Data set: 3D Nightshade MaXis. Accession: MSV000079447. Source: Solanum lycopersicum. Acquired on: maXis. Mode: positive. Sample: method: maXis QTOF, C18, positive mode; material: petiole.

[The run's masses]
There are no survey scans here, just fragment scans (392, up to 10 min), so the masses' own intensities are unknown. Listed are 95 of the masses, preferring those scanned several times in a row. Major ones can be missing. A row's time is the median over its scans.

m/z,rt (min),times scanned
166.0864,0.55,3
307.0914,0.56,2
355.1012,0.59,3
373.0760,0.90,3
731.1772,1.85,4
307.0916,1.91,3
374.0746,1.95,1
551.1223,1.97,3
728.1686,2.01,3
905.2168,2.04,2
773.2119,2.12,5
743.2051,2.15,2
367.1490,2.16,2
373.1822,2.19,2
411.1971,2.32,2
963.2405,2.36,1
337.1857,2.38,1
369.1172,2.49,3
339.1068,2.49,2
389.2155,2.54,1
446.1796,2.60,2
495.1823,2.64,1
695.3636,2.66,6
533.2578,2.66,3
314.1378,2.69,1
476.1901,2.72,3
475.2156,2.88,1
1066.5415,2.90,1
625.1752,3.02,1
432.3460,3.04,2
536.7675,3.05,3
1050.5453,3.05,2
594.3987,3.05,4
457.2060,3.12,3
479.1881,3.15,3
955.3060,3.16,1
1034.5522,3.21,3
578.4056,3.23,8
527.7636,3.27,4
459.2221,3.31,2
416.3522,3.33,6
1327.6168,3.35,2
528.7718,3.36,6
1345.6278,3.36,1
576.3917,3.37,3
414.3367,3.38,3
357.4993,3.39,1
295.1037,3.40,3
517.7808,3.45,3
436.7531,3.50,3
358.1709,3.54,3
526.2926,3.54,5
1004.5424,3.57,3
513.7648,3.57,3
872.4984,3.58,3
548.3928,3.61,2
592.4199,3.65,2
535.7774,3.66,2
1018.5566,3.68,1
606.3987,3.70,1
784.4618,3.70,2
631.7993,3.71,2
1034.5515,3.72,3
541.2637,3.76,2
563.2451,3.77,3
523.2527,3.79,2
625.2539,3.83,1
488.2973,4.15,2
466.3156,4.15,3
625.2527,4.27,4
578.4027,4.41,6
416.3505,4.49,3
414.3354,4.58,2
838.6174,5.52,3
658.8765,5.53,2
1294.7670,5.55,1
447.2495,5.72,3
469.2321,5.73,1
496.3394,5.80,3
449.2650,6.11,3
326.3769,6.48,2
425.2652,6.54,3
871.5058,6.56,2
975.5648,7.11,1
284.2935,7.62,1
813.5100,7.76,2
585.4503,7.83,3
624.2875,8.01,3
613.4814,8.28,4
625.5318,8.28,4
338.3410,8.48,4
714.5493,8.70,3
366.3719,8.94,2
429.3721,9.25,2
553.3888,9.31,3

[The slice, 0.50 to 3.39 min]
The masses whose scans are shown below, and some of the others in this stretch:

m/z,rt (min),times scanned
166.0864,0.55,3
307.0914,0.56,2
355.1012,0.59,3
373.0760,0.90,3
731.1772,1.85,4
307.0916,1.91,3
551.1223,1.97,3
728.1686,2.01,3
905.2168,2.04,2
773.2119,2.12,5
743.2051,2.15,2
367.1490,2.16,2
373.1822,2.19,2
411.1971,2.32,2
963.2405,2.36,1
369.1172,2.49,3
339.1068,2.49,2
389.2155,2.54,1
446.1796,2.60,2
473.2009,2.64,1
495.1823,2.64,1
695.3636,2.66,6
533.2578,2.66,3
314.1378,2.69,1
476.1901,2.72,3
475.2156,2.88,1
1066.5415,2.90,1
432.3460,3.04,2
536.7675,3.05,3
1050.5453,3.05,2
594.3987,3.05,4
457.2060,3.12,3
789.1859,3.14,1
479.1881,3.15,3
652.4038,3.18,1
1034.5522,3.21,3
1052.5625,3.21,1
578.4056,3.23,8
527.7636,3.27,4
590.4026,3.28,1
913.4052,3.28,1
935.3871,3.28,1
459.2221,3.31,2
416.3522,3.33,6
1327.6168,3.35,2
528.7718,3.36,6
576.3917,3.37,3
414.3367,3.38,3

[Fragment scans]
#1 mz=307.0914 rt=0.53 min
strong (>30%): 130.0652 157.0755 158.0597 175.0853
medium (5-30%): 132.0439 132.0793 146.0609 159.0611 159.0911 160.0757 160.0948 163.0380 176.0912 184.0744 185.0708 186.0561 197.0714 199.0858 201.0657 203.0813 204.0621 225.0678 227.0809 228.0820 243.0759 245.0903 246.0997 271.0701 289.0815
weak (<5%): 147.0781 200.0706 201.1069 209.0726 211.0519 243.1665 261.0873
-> Ion C14H15N2O6+, likely [M+H]+ of C14H14N2O6; structure open.
Peak assignments: 130.0652 = C9H8N+; 132.0439 = C8H6NO+; 157.0755 = C10H9N2+; 158.0597 = C10H8NO+; 159.0911 = C10H11N2+; 160.0757 = C10H10NO+; 163.0380 = C9H7O3+; 175.0853 = C10H11N2O+; 185.0708 = C11H9N2O+; 197.0714 = C12H9N2O+; 199.0858 = C12H11N2O+; 201.0657 = C11H9N2O2+; 203.0813 = C11H11N2O2+; 227.0809 = C13H11N2O2+; 243.0759 = C13H11N2O3+; 245.0903 = C13H13N2O3+; 261.0873 = C13H13N2O4+; 271.0701 = C14H11N2O4+; 289.0815 = C14H13N2O5+

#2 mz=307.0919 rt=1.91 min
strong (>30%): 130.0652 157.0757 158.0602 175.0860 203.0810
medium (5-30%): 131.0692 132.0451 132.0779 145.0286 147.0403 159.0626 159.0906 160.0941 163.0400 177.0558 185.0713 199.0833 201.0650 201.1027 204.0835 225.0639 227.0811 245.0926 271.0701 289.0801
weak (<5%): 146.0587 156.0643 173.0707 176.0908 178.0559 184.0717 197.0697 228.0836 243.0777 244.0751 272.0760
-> Ion C14H15N2O6+, likely [M+H]+ of C14H14N2O6; structure open.
Peak assignments: 130.0652 = C9H8N+; 132.0451 = C8H6NO+; 145.0286 = C9H5O2+; 147.0403 = C4H7N2O4+; 157.0757 = C10H9N2+; 158.0602 = C10H8NO+; 159.0906 = C10H11N2+; 173.0707 = C10H9N2O+; 175.0860 = C10H11N2O+; 185.0713 = C11H9N2O+; 197.0697 = C12H9N2O+; 201.0650 = C11H9N2O2+; 201.1027 = C12H13N2O+; 203.0810 = C11H11N2O2+; 227.0811 = C13H11N2O2+; 245.0926 = C13H13N2O3+; 271.0701 = C14H11N2O4+; 289.0801 = C14H13N2O5+

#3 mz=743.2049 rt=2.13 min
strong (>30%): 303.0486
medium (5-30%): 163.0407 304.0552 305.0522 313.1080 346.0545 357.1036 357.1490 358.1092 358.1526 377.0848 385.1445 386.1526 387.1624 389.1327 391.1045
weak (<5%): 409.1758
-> Composition C32H39O20+; not identified further.
Peak assignments: 303.0486 = C15H11O7+; 313.1080 = C18H17O5+; 357.1036 = C12H21O12+; 357.1490 = C24H21O3+; 377.0848 = C18H17O9+; 385.1445 = C25H21O4+; 387.1624 = C18H27O9+; 389.1327 = C31H17+

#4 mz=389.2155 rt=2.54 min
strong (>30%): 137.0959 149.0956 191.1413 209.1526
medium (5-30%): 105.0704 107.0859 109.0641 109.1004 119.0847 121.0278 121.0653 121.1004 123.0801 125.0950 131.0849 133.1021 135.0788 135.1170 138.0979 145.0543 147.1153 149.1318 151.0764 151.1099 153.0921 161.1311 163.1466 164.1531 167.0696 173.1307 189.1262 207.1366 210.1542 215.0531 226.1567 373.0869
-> Ion C19H33O8+, likely [M+H]+ of C19H32O8; structure open.
Peak assignments: 105.0704 = C8H9+; 107.0859 = C8H11+; 109.0641 = C7H9O+; 109.1004 = C8H13+; 119.0847 = C9H11+; 121.0278 = C7H5O2+; 121.0653 = C8H9O+; 121.1004 = C9H13+; 123.0801 = C8H11O+; 125.0950 = C8H13O+; 131.0849 = C10H11+; 135.1170 = C10H15+; 137.0959 = C9H13O+; 149.0956 = C10H13O+; 149.1318 = C11H17+; 167.0696 = C9H11O3+; 189.1262 = C13H17O+; 207.1366 = C13H19O2+; 209.1526 = C13H21O2+

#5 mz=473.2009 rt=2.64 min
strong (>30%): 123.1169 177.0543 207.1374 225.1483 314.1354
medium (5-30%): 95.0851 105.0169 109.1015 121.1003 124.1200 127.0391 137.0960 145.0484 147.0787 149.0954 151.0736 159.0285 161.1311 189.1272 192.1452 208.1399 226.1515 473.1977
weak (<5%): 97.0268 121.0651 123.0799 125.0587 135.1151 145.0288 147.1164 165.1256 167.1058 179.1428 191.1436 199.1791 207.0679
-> Ion C22H33O11+, likely [M+H]+ of C22H32O11; structure open.
Peak assignments: 95.0851 = C7H11+; 109.1015 = C8H13+; 121.1003 = C9H13+; 123.1169 = C9H15+; 125.0587 = C7H9O2+; 127.0391 = C6H7O3+; 137.0960 = C9H13O+; 145.0288 = C9H5O2+; 145.0484 = C6H9O4+; 147.1164 = C11H15+; 149.0954 = C10H13O+; 159.0285 = C6H7O5+; 177.0543 = C10H9O3+; 179.1428 = C12H19O+; 189.1272 = C13H17O+; 207.1374 = C13H19O2+; 225.1483 = C13H21O3+; 314.1354 = C15H22O7+•; 473.1977 = precursor

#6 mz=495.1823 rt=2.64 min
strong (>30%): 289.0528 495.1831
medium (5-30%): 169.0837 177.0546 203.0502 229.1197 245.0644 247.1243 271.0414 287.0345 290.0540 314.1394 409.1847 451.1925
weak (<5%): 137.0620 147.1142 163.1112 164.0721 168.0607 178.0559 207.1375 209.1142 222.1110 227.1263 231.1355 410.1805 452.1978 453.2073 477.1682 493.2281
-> Appears at about the same time as scan 5, and together they fit one molecule, C22H32O11, as [M+H]+ there and [M+Na]+ here. The ion is then C22H32NaO11+.
Peak assignments: 169.0837 = C7H14NaO3+; 177.0546 = C10H9O3+; 229.1197 = C13H18NaO2+; 231.1355 = C13H20NaO2+; 271.0414 = C9H12NaO8+; 289.0528 = C9H14NaO9+; 451.1925 = C21H32NaO9+; 495.1831 = precursor

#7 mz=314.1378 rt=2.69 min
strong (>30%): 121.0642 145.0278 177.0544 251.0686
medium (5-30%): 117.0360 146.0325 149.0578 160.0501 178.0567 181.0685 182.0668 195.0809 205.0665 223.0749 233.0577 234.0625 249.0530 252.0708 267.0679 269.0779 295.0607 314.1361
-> Composition C18H20NO4+; not identified further.
Peak assignments: 121.0642 = C8H9O+; 145.0278 = C9H5O2+; 177.0544 = C10H9O3+; 195.0809 = C14H11O+; 223.0749 = C15H11O2+; 251.0686 = C16H11O3+; 314.1361 = precursor

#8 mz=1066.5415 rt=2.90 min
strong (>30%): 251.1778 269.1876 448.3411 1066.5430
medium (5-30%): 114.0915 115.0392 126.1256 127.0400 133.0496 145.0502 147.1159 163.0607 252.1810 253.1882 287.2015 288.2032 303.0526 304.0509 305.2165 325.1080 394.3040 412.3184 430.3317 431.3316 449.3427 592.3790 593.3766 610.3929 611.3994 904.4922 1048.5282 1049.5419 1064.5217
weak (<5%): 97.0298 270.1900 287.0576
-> Ion C50H84NO23+, likely [M+H]+ of C50H83NO23; structure open.
Peak assignments: 114.0915 = C6H12NO+; 115.0392 = C5H7O3+; 133.0496 = C5H9O4+; 145.0502 = C6H9O4+; 147.1159 = C11H15+; 163.0607 = C6H11O5+; 251.1778 = C19H23+; 287.2015 = C19H27O2+; 304.0509 = C7H14NO12+; 325.1080 = C19H17O5+; 430.3317 = C27H44NO3+; 431.3316 = C31H43O+; 448.3411 = C27H46NO4+; 610.3929 = C33H56NO9+; 611.3994 = C30H59O12+; 1048.5282 = C50H82NO22+; 1049.5419 = C50H83NO22+•; 1066.5430 = precursor
Ranked candidates for C50H83NO23 [M+H]+: 0.10 CC1CCC2(NC1)OC1CC3C4CC(O)C5(O)CC(OC6OC(CO)C(OC7OC(CO)C(O)C(OC8OCC(O)C(O)C8O)C7OC7OC(CO)C(O)C(O)C7O)C(O)C6O)CCC5(C)C4CCC3(C)C1C2C (in silico); 0.05 CC1CCC2(NC1)OC1CC3C4CC(O)C5CC(OC6OC(CO)C(OC7OC(CO)C(O)C(OC8OCC(O)C(O)C8O)C7OC7OC(CO)C(O)C(O)C7O)C(O)C6O)C(O)CC5(C)C4CCC3(C)C1C2C (in silico); 0.03 CC1CNC2C(C)C3C(CC4C5CCC6CC(OC7OC(CO)C(OC8OC(CO)C(O)C(OC9OCC(O)C(O)C9O)C8OC8OC(CO)C(O)C(O)C8O)C(O)C7O)CCC6(C)C5CCC43C)OC2(O)C1O; 0.82 other

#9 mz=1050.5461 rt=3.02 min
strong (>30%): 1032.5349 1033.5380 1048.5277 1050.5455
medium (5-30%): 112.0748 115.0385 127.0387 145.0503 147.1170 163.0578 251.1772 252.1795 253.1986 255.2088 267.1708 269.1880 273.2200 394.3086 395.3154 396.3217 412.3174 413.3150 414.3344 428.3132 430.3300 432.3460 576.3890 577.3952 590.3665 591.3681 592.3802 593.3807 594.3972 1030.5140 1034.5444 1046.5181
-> Ion C50H84NO22+, likely [M+H]+ of C50H83NO22; structure open.
Peak assignments: 112.0748 = C6H10NO+; 115.0385 = C5H7O3+; 127.0387 = C6H7O3+; 145.0503 = C6H9O4+; 147.1170 = C11H15+; 252.1795 = C11H26NO5+; 255.2088 = C19H27+; 269.1880 = C19H25O+; 273.2200 = C19H29O+; 394.3086 = C27H40NO+; 395.3154 = C24H43O4+; 414.3344 = C27H44NO2+; 430.3300 = C27H44NO3+; 432.3460 = C27H46NO3+; 590.3665 = C33H52NO8+; 594.3972 = C33H56NO8+; 1032.5349 = C50H82NO21+; 1050.5455 = precursor
Ranked candidates: 0.05 Lycoperoside H, CC1CNC2C(C)C3C(CC4C5CCC6CC(OC7OC(CO)C(OC8OC(CO)C(O)C(OC9OCC(O)C(O)C9O)C8OC8OC(CO)C(O)C(O)C8O)C(O)C7O)CCC6(C)C5CCC43C)OC2(O)C1 as [M+H]+; 0.05 CC1CNC2(OC3CC4C5CCC6CC(OC7OC(CO)C(OC8OC(CO)C(O)C(OC9OCC(O)C(O)C9O)C8OC8OC(CO)C(O)C(O)C8O)C(O)C7O)CCC6(C)C5CCC4(C)C3C2C)C(O)C1 as [M+H]+ (in silico); 0.04 CC1CCC2(OC1)OC1CC3C4CC=C5CC(OC6OC(CO)C(OC7OC(CO)C(O)C(OC8OCC(O)C(O)C8O)C7OC7OC(CO)C(O)C(O)C7O)C(O)C6O)CCC5(C)C4CCC3(C)C1C2C as [M+NH4]+; 0.86 other

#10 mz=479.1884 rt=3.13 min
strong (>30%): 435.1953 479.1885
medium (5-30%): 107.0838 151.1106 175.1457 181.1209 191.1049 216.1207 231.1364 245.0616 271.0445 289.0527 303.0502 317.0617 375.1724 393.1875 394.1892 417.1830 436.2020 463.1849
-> Ion C22H32NaO10+, likely [M+Na]+ of C22H32O10; structure open.
Peak assignments: 151.1106 = C10H15O+; 181.1209 = C11H17O2+; 191.1049 = C10H16NaO2+; 245.0616 = C8H14NaO7+; 271.0445 = C11H11O8+; 289.0527 = C9H14NaO9+; 317.0617 = C14H14NaO7+; 393.1875 = C19H30NaO7+; 479.1885 = precursor
Ranked candidates for C22H32O10 [M+Na]+: 0.16 CC1=CC(=O)CC(C)(C)C1C=CC(C)OC1OC(COC(=O)CC(=O)O)C(O)C(O)C1O (in silico); 0.84 other

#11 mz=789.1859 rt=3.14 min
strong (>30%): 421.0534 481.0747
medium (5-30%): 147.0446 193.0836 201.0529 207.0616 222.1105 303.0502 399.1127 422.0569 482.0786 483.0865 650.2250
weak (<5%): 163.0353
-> Ion formula probably C36H37O20+.
Peak assignments: 147.0446 = C9H7O2+; 303.0502 = C15H11O7+; 399.1127 = C14H23O13+; 421.0534 = C22H13O9+; 481.0747 = C24H17O11+

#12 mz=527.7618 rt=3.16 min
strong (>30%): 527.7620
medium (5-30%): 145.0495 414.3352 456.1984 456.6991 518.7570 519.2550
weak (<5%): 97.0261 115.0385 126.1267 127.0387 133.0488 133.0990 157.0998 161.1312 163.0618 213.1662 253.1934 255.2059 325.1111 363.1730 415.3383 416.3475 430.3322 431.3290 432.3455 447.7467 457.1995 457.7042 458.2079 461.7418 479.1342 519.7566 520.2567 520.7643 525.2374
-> Low-mass fragments fit 126.1267 C8H16N+, 115.0385 C5H7O3+.

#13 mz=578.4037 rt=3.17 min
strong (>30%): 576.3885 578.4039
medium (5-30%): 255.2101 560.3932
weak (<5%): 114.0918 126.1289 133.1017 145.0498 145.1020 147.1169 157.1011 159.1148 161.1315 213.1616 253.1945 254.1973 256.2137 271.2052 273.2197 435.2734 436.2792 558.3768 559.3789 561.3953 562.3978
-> Ion C33H56NO7+, likely [M+H]+ of C33H55NO7; structure open.

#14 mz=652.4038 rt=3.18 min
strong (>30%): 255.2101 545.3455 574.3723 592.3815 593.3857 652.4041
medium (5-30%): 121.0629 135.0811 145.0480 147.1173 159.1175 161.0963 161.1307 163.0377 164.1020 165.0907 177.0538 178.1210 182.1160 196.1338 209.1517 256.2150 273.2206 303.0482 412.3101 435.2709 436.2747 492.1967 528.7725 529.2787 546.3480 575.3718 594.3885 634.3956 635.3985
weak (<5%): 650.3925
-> Ion C35H58NO10+, likely [M+H]+ of C35H57NO10; structure open.
Peak assignments: 135.0811 = C9H11O+; 147.1173 = C11H15+; 159.1175 = C12H15+; 161.0963 = C11H13O+; 165.0907 = C10H13O2+; 177.0538 = C10H9O3+; 196.1338 = C11H18NO2+; 255.2101 = C19H27+; 273.2206 = C19H29O+; 303.0482 = C15H11O7+; 435.2709 = C25H39O6+; 545.3455 = C32H49O7+; 574.3723 = C33H52NO7+; 592.3815 = C33H54NO8+; 634.3956 = C35H56NO9+; 652.4041 = precursor
Ranked candidates for C35H57NO10 [M+H]+: 0.21 CC(=O)OC1CC(CO)CNC12OC1CC3C4CCC5CC(OC6OC(CO)C(O)C(O)C6O)CCC5(C)C4CCC3(C)C1C2C (in silico); 0.79 other

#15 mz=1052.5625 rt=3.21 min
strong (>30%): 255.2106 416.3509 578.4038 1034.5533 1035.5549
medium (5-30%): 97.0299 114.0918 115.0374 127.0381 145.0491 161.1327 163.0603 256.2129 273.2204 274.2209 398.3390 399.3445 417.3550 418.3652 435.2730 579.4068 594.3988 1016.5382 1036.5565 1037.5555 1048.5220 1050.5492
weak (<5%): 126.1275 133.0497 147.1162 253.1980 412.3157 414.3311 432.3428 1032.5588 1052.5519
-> Composition C50H86NO22+; not identified further. Likely class: Steroids and steroid derivatives.
Peak assignments: 114.0918 = C6H12NO+; 126.1275 = C8H16N+; 127.0381 = C6H7O3+; 133.0497 = C5H9O4+; 145.0491 = C6H9O4+; 147.1162 = C11H15+; 161.1327 = C12H17+; 163.0603 = C6H11O5+; 255.2106 = C19H27+; 273.2204 = C19H29O+; 399.3445 = C24H47O4+; 416.3509 = C27H46NO2+; 435.2730 = C25H39O6+; 594.3988 = C33H56NO8+; 1016.5382 = C50H82NO20+; 1034.5533 = C50H84NO21+

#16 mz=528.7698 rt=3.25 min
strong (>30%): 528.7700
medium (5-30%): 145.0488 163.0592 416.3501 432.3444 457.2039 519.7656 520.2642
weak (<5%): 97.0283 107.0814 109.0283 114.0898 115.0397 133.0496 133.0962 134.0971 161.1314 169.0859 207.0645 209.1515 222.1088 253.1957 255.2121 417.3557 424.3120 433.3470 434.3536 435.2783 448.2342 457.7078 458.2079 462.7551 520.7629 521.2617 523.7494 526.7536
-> Low-mass fragments fit 134.0971 C9H12N+, 133.0962 C5H13N2O2+, 115.0397 C5H7O3+, 107.0814 C3H11N2O2+.

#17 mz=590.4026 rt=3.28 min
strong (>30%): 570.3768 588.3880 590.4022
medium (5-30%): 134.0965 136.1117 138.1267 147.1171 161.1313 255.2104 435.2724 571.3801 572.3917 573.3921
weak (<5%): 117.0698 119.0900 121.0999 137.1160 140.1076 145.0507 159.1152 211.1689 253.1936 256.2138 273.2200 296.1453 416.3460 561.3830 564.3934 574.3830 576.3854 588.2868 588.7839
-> Neutral losses: H2O to 572.3917. Low-mass fragments fit 147.1171 C11H15+, 138.1267 C9H16N+, 136.1117 C9H14N+, 134.0965 C9H12N+. Candidate ion formulas, none certain: C32H57NNaO7+, score 0.43.

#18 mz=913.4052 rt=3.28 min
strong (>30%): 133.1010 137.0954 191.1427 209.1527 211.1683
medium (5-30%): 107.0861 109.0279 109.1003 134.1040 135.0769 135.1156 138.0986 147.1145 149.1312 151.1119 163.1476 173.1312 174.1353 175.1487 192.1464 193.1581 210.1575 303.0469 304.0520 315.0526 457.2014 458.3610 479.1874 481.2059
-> Composition C44H65O20+; not identified further.
Peak assignments: 107.0861 = C8H11+; 109.0279 = C6H5O2+; 109.1003 = C8H13+; 133.1010 = C10H13+; 137.0954 = C9H13O+; 151.1119 = C10H15O+; 163.1476 = C12H19+; 173.1312 = C13H17+; 175.1487 = C13H19+; 191.1427 = C13H19O+; 193.1581 = C13H21O+; 209.1527 = C13H21O2+; 211.1683 = C13H23O2+; 457.2014 = C29H29O5+; 481.2059 = C24H33O10+
Ranked candidates for C22H32O10 [2M+H]+: 0.19 CC1=CC(=O)CC(C)(C)C1C=CC(C)OC1OC(COC(=O)CC(=O)O)C(O)C(O)C1O (in silico); 0.81 other

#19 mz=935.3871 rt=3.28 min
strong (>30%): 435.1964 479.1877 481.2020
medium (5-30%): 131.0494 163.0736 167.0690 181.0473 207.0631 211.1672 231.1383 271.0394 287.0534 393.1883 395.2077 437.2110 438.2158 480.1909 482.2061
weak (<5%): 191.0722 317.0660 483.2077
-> Composition C44H64NaO20+; not identified further.
Peak assignments: 131.0494 = C9H7O+; 163.0736 = C8H12NaO2+; 167.0690 = C9H11O3+; 181.0473 = C7H10NaO4+; 207.0631 = C9H12NaO4+; 211.1672 = C11H24NaO2+; 231.1383 = C15H19O2+; 317.0660 = C16H13O7+; 395.2077 = C21H31O7+; 437.2110 = C30H29O3+

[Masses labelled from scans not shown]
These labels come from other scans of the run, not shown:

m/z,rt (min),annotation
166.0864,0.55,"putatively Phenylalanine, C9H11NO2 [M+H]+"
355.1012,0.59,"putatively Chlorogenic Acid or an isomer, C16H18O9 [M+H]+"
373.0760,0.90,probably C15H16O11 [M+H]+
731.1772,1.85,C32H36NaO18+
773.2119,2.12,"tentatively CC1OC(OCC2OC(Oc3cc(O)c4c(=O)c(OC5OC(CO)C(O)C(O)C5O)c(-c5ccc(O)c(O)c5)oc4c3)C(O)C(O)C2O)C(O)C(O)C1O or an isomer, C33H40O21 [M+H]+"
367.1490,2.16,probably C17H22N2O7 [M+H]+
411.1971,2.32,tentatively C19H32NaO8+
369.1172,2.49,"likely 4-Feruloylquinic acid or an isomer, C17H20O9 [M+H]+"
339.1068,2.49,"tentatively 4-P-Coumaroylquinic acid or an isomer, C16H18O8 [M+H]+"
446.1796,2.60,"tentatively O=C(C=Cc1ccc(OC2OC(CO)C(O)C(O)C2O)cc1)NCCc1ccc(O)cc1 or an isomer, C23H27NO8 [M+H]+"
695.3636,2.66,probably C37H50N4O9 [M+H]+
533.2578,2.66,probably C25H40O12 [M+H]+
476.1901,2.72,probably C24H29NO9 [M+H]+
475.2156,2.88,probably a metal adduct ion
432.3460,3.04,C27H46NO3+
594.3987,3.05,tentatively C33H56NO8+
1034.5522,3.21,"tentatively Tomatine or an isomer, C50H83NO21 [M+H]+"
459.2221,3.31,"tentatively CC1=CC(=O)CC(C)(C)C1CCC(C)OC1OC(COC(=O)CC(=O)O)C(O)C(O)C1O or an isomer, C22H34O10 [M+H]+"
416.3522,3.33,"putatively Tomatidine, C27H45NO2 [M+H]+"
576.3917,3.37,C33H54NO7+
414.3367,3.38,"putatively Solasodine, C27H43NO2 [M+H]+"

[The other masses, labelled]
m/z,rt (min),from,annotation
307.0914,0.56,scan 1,probably C14H14N2O6 [M+H]+
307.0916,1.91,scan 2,probably C14H14N2O6 [M+H]+
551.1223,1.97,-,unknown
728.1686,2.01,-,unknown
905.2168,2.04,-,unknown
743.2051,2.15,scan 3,C32H39O20+
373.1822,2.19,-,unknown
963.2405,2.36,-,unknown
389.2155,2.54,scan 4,probably C19H32O8 [M+H]+
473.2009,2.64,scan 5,probably C22H32O11 [M+H]+
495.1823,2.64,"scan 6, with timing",probably [M+Na]+ of the molecule that gives 473.2009 (C22H32O11)
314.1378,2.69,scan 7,C18H20NO4+
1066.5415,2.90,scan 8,probably C50H83NO23 [M+H]+
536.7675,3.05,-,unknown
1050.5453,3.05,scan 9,probably C50H83NO22 [M+H]+
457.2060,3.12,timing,probably [M+H]+ of the molecule that gives 479.1881 (C22H32O10)
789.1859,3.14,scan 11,tentatively C36H37O20+
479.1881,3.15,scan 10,probably C22H32O10 [M+Na]+
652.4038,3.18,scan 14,probably C35H57NO10 [M+H]+
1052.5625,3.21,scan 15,C50H86NO22+
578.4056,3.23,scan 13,probably C33H55NO7 [M+H]+
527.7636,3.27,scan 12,unknown
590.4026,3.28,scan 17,unknown
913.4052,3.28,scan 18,C44H65O20+
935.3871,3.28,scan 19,C44H64NaO20+
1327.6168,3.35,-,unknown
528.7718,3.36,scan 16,unknown

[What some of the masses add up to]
- At 2.64 min, 2 masses probably come from one molecule, C22H32O11: 473.2009 [M+H]+ and 495.1823 [M+Na]+.
- At 3.15 min, 2 masses probably come from one molecule, C22H32O10: 479.1881 [M+Na]+ and 457.2060 [M+H]+.